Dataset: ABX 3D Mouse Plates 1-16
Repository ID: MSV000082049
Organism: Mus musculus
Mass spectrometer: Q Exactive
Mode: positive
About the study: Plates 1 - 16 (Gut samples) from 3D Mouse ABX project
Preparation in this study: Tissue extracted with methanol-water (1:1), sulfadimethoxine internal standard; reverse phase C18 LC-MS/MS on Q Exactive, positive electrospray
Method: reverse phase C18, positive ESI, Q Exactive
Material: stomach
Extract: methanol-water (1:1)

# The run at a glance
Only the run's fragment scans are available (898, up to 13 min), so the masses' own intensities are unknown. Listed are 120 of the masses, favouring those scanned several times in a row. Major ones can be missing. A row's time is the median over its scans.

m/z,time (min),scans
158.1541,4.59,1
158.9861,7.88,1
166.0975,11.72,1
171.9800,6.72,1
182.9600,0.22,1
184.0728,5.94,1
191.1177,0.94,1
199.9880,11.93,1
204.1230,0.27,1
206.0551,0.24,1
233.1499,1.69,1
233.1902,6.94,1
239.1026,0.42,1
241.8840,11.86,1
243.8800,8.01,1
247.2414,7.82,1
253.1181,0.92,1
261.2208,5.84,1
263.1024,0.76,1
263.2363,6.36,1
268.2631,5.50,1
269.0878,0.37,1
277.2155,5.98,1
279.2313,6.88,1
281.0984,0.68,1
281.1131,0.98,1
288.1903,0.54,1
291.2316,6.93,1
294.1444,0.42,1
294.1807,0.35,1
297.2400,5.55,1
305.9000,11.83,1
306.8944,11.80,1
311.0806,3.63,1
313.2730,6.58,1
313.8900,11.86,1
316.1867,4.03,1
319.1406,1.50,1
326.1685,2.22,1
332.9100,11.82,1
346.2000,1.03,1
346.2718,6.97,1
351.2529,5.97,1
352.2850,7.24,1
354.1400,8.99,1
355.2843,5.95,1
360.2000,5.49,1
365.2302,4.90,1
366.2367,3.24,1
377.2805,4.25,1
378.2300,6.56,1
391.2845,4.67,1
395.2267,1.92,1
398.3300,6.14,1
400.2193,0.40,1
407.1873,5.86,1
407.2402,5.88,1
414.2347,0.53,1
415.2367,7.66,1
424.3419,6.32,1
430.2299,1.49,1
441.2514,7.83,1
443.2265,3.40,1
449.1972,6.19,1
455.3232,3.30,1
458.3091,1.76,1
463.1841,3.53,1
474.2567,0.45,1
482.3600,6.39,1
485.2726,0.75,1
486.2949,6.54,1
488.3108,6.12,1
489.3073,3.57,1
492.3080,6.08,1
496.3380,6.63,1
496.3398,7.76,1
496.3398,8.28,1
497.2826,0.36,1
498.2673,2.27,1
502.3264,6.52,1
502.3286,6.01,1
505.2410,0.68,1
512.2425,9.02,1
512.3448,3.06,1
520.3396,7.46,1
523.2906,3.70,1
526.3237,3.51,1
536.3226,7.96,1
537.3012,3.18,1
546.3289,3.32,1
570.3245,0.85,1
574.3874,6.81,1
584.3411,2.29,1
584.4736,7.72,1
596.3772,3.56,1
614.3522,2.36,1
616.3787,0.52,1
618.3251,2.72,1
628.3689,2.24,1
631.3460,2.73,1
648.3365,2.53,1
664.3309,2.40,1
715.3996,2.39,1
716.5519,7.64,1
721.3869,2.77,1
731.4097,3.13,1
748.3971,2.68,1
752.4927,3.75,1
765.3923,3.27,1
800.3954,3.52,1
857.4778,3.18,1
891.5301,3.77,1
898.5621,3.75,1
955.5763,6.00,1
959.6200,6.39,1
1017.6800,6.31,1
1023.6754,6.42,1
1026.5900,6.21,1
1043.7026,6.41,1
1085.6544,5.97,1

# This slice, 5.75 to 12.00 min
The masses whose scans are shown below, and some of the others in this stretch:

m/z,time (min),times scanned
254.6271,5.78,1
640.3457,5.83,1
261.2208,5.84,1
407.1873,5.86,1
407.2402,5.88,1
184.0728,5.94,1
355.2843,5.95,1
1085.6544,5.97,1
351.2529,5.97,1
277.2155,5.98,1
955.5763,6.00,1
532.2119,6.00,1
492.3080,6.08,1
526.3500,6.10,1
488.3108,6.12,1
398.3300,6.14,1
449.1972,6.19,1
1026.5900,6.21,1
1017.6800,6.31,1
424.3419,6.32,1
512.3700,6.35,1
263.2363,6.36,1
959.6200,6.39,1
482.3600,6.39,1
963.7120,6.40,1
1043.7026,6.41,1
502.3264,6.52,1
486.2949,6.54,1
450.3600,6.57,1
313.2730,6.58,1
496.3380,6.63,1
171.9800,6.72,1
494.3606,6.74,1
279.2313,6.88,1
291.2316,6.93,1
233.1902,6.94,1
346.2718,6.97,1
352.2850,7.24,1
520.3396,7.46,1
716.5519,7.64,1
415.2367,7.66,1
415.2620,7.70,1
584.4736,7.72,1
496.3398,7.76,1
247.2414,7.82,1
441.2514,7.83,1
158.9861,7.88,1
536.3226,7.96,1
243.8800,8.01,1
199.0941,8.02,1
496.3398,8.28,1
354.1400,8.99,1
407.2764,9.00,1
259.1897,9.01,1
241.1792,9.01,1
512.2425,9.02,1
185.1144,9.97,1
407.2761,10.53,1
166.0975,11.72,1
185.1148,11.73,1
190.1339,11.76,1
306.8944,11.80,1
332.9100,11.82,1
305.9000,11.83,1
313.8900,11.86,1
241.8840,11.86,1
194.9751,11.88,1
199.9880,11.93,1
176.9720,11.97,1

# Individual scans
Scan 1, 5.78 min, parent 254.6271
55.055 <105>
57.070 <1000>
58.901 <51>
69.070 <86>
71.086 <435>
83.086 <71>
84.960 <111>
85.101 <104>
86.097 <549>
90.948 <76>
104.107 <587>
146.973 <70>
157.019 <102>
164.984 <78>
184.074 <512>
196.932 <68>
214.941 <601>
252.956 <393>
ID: Unknown.

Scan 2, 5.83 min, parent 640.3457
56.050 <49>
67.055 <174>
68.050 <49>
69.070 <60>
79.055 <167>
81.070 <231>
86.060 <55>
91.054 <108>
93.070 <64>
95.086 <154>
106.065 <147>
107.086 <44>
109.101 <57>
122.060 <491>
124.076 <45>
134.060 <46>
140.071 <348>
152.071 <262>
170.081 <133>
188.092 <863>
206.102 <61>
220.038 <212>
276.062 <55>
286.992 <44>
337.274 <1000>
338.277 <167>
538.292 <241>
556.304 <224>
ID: C29H55NO12P+; most likely C29H54NO12P as [M+H]+. No structure assigned.
Ranked candidates for C29H54NO12P [M+H]+:
CCCCCC=CCC=CCCCCCCCC(=O)OCC(O)COP(=O)(O)OCCNCC1(O)OCC(O)C(O)C1O 0.39
CCCCCC=CCC=CCCCCCCCC(=O)OC(CO)COP(=O)(O)OCCNCC1(O)OCC(O)C(O)C1O 0.27
Hexosyl LPE 18:2, CCCCCC=CCC=CCCCCCCCC(=O)OC(CO)COP(=O)(O)OCCNC1OC(CO)C(O)C(O)C1O 0.06
none of these 0.28
Assigned peaks:
m/z 56.050 C3H6N+
m/z 67.055 C5H7+
m/z 68.050 C4H6N+
m/z 69.070 C5H9+
m/z 79.055 C6H7+
m/z 81.070 C6H9+
m/z 86.060 C4H8NO+
m/z 91.054 C7H7+
m/z 93.070 C7H9+
m/z 95.086 C7H11+
m/z 106.065 C7H8N+
m/z 107.086 C8H11+
m/z 109.101 C8H13+
m/z 122.060 C7H8NO+
m/z 124.076 C7H10NO+
m/z 134.060 C8H8NO+
m/z 140.071 C7H10NO2+
m/z 152.071 C8H10NO2+
m/z 170.081 C8H12NO3+
m/z 188.092 C8H14NO4+
m/z 206.102 C8H16NO5+
m/z 220.038 C7H11NO5P+
m/z 337.274 C21H37O3+
m/z 538.292 C28H45NO7P+
m/z 556.304 C28H47NO8P+

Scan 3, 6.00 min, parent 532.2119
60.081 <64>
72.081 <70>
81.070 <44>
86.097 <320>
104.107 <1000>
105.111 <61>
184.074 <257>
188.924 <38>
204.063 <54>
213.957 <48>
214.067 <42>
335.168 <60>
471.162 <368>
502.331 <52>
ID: Small ions: 104.107 C5H14NO+, 86.097 C5H12N+, 72.081 C4H10N+, 60.081 C3H10N+. Often a marker: 104.107 (choline); isomers are possible.

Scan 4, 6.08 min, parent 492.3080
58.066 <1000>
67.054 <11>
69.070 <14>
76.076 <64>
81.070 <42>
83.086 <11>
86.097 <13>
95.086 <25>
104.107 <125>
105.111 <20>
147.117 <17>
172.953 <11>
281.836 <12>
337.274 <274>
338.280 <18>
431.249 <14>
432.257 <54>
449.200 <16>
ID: C24H47NO7P+; most likely C24H46NO7P as [M+H]+. No structure assigned. Class: Glycerophospholipids.
Ranked candidates for C24H46NO7P [M+H]+:
CCCCCC=CCC=CCCCCCCCC(=O)OCC(O)COP(=O)(O)OCCNC (in silico) 0.16
CCCCCC=CCC=CCCCCCCCC(=O)OC(CO)COP(=O)(O)OCCNC (in silico) 0.06
none of these 0.78
Assigned peaks:
m/z 58.066 C3H8N+
m/z 76.076 C3H10NO+
m/z 81.070 C6H9+
m/z 104.107 C5H14NO+
m/z 337.274 C21H37O3+

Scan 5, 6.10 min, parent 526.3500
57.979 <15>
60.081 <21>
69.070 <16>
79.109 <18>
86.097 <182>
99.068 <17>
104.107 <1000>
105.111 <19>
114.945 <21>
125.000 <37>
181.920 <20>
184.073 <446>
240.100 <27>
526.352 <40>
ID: A weak lead: LPC 17:0;O, C25H52NO8P, [M+H]+.
Assigned peaks:
m/z 86.097 C5H12N+
m/z 104.107 C5H14NO+
m/z 184.073 C5H15NO4P+
m/z 526.352 C25H53NO8P+ (precursor)

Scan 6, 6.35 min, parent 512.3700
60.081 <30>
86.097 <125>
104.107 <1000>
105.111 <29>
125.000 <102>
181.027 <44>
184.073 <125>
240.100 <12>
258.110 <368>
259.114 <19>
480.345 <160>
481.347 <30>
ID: C25H55NO7P+; most likely C25H54NO7P as [M+H]+. No structure assigned. Class: Glycerophospholipids.
Ranked candidates for C25H54NO7P [M+H]+:
1-O-(2-methoxyhexadecyl)-glycerol-3-phosphocholine, CCCCCCCCCCCCCCC(COCC(O)COP(=O)([O-])OCC[N+](C)(C)C)OC 0.23
CCCCCCCCCCCCCCCC(OC)OCC(O)COP(=O)([O-])OCC[N+](C)(C)C (in silico) 0.13
none of these 0.64
Assigned peaks:
m/z 86.097 C5H12N+
m/z 104.107 C5H14NO+
m/z 125.000 C2H6O4P+
m/z 181.027 C5H10O5P+
m/z 184.073 C5H15NO4P+
m/z 258.110 C8H21NO6P+
m/z 480.345 C24H51NO6P+ (loss of CH4O)

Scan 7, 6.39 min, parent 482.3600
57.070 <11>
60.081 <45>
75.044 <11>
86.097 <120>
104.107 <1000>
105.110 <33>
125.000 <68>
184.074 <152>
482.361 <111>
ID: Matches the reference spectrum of LPC O-16:0: C24H52NO6P, ion [M+H]+. (ether lysophosphatidylcholine).
Assigned peaks:
m/z 57.070 C4H9+
m/z 60.081 C3H10N+
m/z 75.044 C3H7O2+
m/z 86.097 C5H12N+
m/z 104.107 C5H14NO+
m/z 125.000 C2H6O4P+
m/z 184.074 C5H15NO4P+
m/z 482.361 C24H53NO6P+ (precursor)

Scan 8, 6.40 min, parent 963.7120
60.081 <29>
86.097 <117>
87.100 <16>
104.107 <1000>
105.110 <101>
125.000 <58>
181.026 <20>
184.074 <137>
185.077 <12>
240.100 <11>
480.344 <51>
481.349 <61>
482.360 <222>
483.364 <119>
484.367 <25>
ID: Elutes with scan 7, and the two masses fit one molecule, C24H52NO6P, as [M+H]+ there and [2M+H]+ here. So this ion is probably C48H105N2O12P2+.
Assigned peaks:
m/z 86.097 C5H12N+
m/z 104.107 C5H14NO+
m/z 125.000 C2H6O4P+
m/z 184.074 C5H15NO4P+
m/z 480.344 C24H51NO6P+
m/z 482.360 C24H53NO6P+

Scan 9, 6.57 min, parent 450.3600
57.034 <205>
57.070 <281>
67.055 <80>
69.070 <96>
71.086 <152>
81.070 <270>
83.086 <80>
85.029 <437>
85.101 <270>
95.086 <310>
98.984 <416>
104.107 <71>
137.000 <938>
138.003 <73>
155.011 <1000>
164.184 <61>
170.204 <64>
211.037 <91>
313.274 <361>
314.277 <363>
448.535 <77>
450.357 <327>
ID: Small ions: 104.107 C5H14NO+, 95.086 C7H11+, 85.101 C6H13+, 85.029 C4H5O2+, 83.086 C6H11+, 81.070 C6H9+, 71.086 C5H11+, 69.070 C5H9+, 67.055 C5H7+, 57.070 C4H9+, 57.034 C3H5O+.

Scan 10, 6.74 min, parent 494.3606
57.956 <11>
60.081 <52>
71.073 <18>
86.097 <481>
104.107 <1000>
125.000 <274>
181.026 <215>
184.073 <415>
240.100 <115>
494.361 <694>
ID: [M+H]+ of LPC O-17:1, C25H52NO6P.
Assigned peaks:
m/z 60.081 C3H10N+
m/z 86.097 C5H12N+
m/z 104.107 C5H14NO+
m/z 125.000 C2H6O4P+
m/z 181.026 C5H10O5P+
m/z 184.073 C5H15NO4P+
m/z 240.100 C8H19NO5P+
m/z 494.361 C25H53NO6P+ (precursor)

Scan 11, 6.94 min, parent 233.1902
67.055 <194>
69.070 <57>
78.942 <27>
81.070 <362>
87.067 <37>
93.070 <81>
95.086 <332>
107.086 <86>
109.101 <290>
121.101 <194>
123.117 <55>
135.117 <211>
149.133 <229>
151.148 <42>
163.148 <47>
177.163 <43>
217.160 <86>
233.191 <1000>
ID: The ion is C16H25O+.
Assigned peaks:
m/z 67.055 C5H7+
m/z 69.070 C5H9+
m/z 81.070 C6H9+
m/z 93.070 C7H9+
m/z 95.086 C7H11+
m/z 107.086 C8H11+
m/z 109.101 C8H13+
m/z 121.101 C9H13+
m/z 123.117 C9H15+
m/z 135.117 C10H15+ (loss of C6H10O)
m/z 149.133 C11H17+ (loss of C5H8O)
m/z 151.148 C11H19+ (loss of C5H6O)
m/z 163.148 C12H19+ (loss of C4H6O)
m/z 177.163 C13H21+ (loss of C3H4O)
m/z 217.160 C15H21O+ (loss of CH4)
m/z 233.191 C16H25O+ (precursor)

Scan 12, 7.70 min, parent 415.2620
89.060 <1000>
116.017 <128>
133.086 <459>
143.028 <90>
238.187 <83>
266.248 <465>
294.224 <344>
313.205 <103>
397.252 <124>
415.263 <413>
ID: Precursor loses H2O to 397.252. Small ions: 133.086 C6H13O3+, 89.060 C4H9O2+. Often a marker: 133.086 (polyethylene glycol unit), 89.060 (polyethylene glycol unit); isomers are possible.

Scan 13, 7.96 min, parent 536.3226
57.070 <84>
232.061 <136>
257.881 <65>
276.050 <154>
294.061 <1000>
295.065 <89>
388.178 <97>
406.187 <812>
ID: Candidate ion formulas, none certain: C29H46NO8+ 0.38. Small ions: 57.070 C4H9+.

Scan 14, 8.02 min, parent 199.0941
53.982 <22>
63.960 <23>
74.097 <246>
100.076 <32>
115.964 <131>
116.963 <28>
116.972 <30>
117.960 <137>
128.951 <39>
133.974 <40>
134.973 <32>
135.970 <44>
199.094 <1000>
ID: Not annotated.

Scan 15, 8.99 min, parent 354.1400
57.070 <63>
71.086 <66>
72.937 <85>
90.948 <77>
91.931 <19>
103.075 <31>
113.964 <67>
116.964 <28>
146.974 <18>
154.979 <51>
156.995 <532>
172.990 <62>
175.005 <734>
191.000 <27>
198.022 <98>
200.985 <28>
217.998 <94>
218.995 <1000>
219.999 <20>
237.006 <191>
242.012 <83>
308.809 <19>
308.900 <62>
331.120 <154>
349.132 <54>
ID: Reads as iron adduct ion (FeC13H32NO4S+).

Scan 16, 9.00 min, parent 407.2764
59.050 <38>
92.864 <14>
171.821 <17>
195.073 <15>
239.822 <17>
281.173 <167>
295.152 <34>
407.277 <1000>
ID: Candidate ion formulas, none certain: C22H40NaO5+ 0.09. Small ions: 59.050 C3H7O+.

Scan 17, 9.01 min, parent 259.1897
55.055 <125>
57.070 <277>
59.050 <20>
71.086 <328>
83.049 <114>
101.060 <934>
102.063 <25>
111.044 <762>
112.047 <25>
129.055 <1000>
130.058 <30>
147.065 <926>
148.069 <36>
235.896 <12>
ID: [M+H]+ of C14H26O4; probably Mono(2-ethylhexyl) adipate, CCCCC(CC)COC(=O)CCCCC(=O)O or a near isomer. Class: Fatty Acyls.
Ranked candidates for C14H26O4 [M+H]+:
Mono(2-ethylhexyl) adipate, CCCCC(CC)COC(=O)CCCCC(=O)O 0.40
Diisobutyl adipate, CC(C)COC(=O)CCCCC(=O)OCC(C)C 0.04
none of these 0.56
Assigned peaks:
m/z 55.055 C4H7+
m/z 57.070 C4H9+
m/z 71.086 C5H11+
m/z 83.049 C5H7O+
m/z 101.060 C5H9O2+
m/z 111.044 C6H7O2+
m/z 129.055 C6H9O3+
m/z 147.065 C6H11O4+

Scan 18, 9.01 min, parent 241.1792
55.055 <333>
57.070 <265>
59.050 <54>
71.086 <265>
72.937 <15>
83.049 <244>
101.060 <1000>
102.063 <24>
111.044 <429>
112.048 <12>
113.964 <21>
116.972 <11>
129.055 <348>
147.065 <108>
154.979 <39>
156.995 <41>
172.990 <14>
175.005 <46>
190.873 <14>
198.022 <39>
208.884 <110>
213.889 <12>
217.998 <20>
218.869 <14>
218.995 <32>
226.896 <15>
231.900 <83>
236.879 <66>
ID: Elutes with scan 17, and together they fit one molecule, C14H26O4, as [M+H]+ there and [M+H-H2O]+ here. That would make the ion C14H25O3+.
Assigned peaks:
m/z 55.055 C4H7+
m/z 57.070 C4H9+
m/z 59.050 C3H7O+
m/z 71.086 C5H11+
m/z 83.049 C5H7O+
m/z 101.060 C5H9O2+
m/z 111.044 C6H7O2+
m/z 129.055 C6H9O3+

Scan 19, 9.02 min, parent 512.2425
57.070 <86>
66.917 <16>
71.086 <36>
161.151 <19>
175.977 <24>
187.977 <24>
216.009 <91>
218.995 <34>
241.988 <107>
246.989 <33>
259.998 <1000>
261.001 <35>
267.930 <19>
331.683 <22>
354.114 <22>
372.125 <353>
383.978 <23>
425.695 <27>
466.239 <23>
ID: Candidate ion formulas, none certain: C24H38N3O7S+ 0.35. Small ions: 57.070 C4H9+.

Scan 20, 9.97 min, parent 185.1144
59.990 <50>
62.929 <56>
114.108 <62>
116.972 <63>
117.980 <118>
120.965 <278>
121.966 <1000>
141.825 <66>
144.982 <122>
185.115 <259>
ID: Reads as inorganic or metal-containing ion.

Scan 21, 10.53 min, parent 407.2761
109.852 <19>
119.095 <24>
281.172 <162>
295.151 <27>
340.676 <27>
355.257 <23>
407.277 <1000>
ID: No confident match or formula.

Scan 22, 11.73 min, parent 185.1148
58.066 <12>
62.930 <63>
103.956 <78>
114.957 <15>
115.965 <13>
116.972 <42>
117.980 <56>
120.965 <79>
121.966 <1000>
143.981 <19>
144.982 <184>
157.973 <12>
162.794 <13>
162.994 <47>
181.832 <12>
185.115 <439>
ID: Reads as inorganic or metal-containing ion.

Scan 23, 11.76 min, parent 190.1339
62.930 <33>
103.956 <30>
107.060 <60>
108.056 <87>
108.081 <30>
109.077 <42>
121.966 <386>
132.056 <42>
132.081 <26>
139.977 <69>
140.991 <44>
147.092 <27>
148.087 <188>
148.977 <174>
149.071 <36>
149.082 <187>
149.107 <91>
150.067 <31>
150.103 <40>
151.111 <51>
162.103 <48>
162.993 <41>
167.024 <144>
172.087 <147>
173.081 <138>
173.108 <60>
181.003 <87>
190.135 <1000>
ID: Tentative composition C11H16N3+.

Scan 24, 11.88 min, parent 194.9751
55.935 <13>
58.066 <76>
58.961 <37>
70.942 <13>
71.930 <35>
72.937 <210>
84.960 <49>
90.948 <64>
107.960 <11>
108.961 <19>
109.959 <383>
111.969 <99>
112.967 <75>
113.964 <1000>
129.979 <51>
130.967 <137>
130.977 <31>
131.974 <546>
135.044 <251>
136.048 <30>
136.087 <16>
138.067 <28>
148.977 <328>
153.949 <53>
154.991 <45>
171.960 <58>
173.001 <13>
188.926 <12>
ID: Reads as inorganic or metal-containing ion.

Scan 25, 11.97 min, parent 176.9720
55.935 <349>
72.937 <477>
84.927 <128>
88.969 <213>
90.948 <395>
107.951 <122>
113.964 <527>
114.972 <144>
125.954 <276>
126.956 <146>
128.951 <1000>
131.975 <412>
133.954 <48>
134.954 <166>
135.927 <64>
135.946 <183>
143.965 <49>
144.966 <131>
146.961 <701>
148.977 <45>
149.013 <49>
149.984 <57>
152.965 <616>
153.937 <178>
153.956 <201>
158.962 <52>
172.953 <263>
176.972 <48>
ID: Reads as inorganic or metal-containing ion.

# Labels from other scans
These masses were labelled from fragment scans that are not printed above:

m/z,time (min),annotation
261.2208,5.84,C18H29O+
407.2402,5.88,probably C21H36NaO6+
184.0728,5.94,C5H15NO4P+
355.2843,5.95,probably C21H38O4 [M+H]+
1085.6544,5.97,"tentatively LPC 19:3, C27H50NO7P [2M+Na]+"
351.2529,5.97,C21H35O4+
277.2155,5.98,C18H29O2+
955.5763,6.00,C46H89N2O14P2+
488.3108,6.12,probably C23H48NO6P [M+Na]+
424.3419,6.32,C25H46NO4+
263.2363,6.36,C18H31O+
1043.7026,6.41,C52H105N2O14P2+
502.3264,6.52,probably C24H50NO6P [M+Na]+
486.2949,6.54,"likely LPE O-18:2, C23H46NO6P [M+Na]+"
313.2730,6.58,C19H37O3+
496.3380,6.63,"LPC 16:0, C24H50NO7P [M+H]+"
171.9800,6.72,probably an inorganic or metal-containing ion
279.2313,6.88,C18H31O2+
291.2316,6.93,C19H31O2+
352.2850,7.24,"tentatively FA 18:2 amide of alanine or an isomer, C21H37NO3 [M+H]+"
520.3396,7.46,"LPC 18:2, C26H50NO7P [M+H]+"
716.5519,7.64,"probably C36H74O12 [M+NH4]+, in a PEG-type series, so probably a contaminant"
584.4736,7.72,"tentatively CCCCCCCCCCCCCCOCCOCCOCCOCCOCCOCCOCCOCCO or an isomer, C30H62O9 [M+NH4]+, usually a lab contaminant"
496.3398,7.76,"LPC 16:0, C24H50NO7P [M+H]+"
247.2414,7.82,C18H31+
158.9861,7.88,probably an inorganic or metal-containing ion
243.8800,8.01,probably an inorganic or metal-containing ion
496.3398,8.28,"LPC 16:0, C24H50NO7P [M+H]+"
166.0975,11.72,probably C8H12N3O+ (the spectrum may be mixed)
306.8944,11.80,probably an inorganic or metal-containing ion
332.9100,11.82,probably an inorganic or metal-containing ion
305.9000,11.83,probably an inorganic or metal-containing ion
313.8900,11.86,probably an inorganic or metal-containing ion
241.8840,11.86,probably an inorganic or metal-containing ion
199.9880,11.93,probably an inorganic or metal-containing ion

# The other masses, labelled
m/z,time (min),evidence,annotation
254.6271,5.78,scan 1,unlabelled
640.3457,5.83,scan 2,probably C29H54NO12P [M+H]+
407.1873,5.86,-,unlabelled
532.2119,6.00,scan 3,unlabelled
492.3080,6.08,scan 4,probably C24H46NO7P [M+H]+
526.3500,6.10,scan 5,"tentatively LPC 17:0;O, C25H52NO8P [M+H]+"
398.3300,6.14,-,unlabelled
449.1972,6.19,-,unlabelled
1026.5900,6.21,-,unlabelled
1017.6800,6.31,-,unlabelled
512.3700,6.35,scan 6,probably C25H54NO7P [M+H]+
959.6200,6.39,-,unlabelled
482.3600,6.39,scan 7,"putatively LPC O-16:0, C24H52NO6P [M+H]+"
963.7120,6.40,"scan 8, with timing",probably [2M+H]+ of the molecule that gives 482.3600 (putatively LPC O-16:0)
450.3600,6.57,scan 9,unlabelled
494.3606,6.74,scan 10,"LPC O-17:1, C25H52NO6P [M+H]+"
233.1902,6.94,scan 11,C16H25O+
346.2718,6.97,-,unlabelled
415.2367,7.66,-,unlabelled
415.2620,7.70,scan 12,unlabelled
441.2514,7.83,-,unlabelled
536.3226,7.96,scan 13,unlabelled
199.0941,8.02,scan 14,unlabelled
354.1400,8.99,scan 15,probably an iron adduct ion
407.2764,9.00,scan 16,unlabelled
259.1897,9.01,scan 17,"likely Mono(2-ethylhexyl) adipate or an isomer, C14H26O4 [M+H]+, usually a lab contaminant"
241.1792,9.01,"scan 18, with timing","probably [M+H-H2O]+ of the molecule that gives 259.1897 (likely Mono(2-ethylhexyl) adipate or an isomer), usually a lab contaminant"
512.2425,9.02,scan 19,unlabelled
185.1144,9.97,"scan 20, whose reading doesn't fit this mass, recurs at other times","unlabelled (perhaps background, or a peak's tail)"
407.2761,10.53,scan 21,unlabelled
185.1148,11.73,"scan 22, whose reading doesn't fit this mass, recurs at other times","unlabelled (perhaps background, or a peak's tail)"
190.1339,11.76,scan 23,tentatively C11H16N3+
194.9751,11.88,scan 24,probably an inorganic or metal-containing ion
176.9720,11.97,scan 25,probably an inorganic or metal-containing ion

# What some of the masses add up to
- At 6.39 min, 2 masses probably come from one molecule, putatively LPC O-16:0 (C24H52NO6P): 482.3600 [M+H]+ and 963.7120 [2M+H]+.
- At 9.01 min, 2 masses probably come from one molecule, likely Mono(2-ethylhexyl) adipate or an isomer (C14H26O4), usually a lab contaminant: 259.1897 [M+H]+ and 241.1792 [M+H-H2O]+.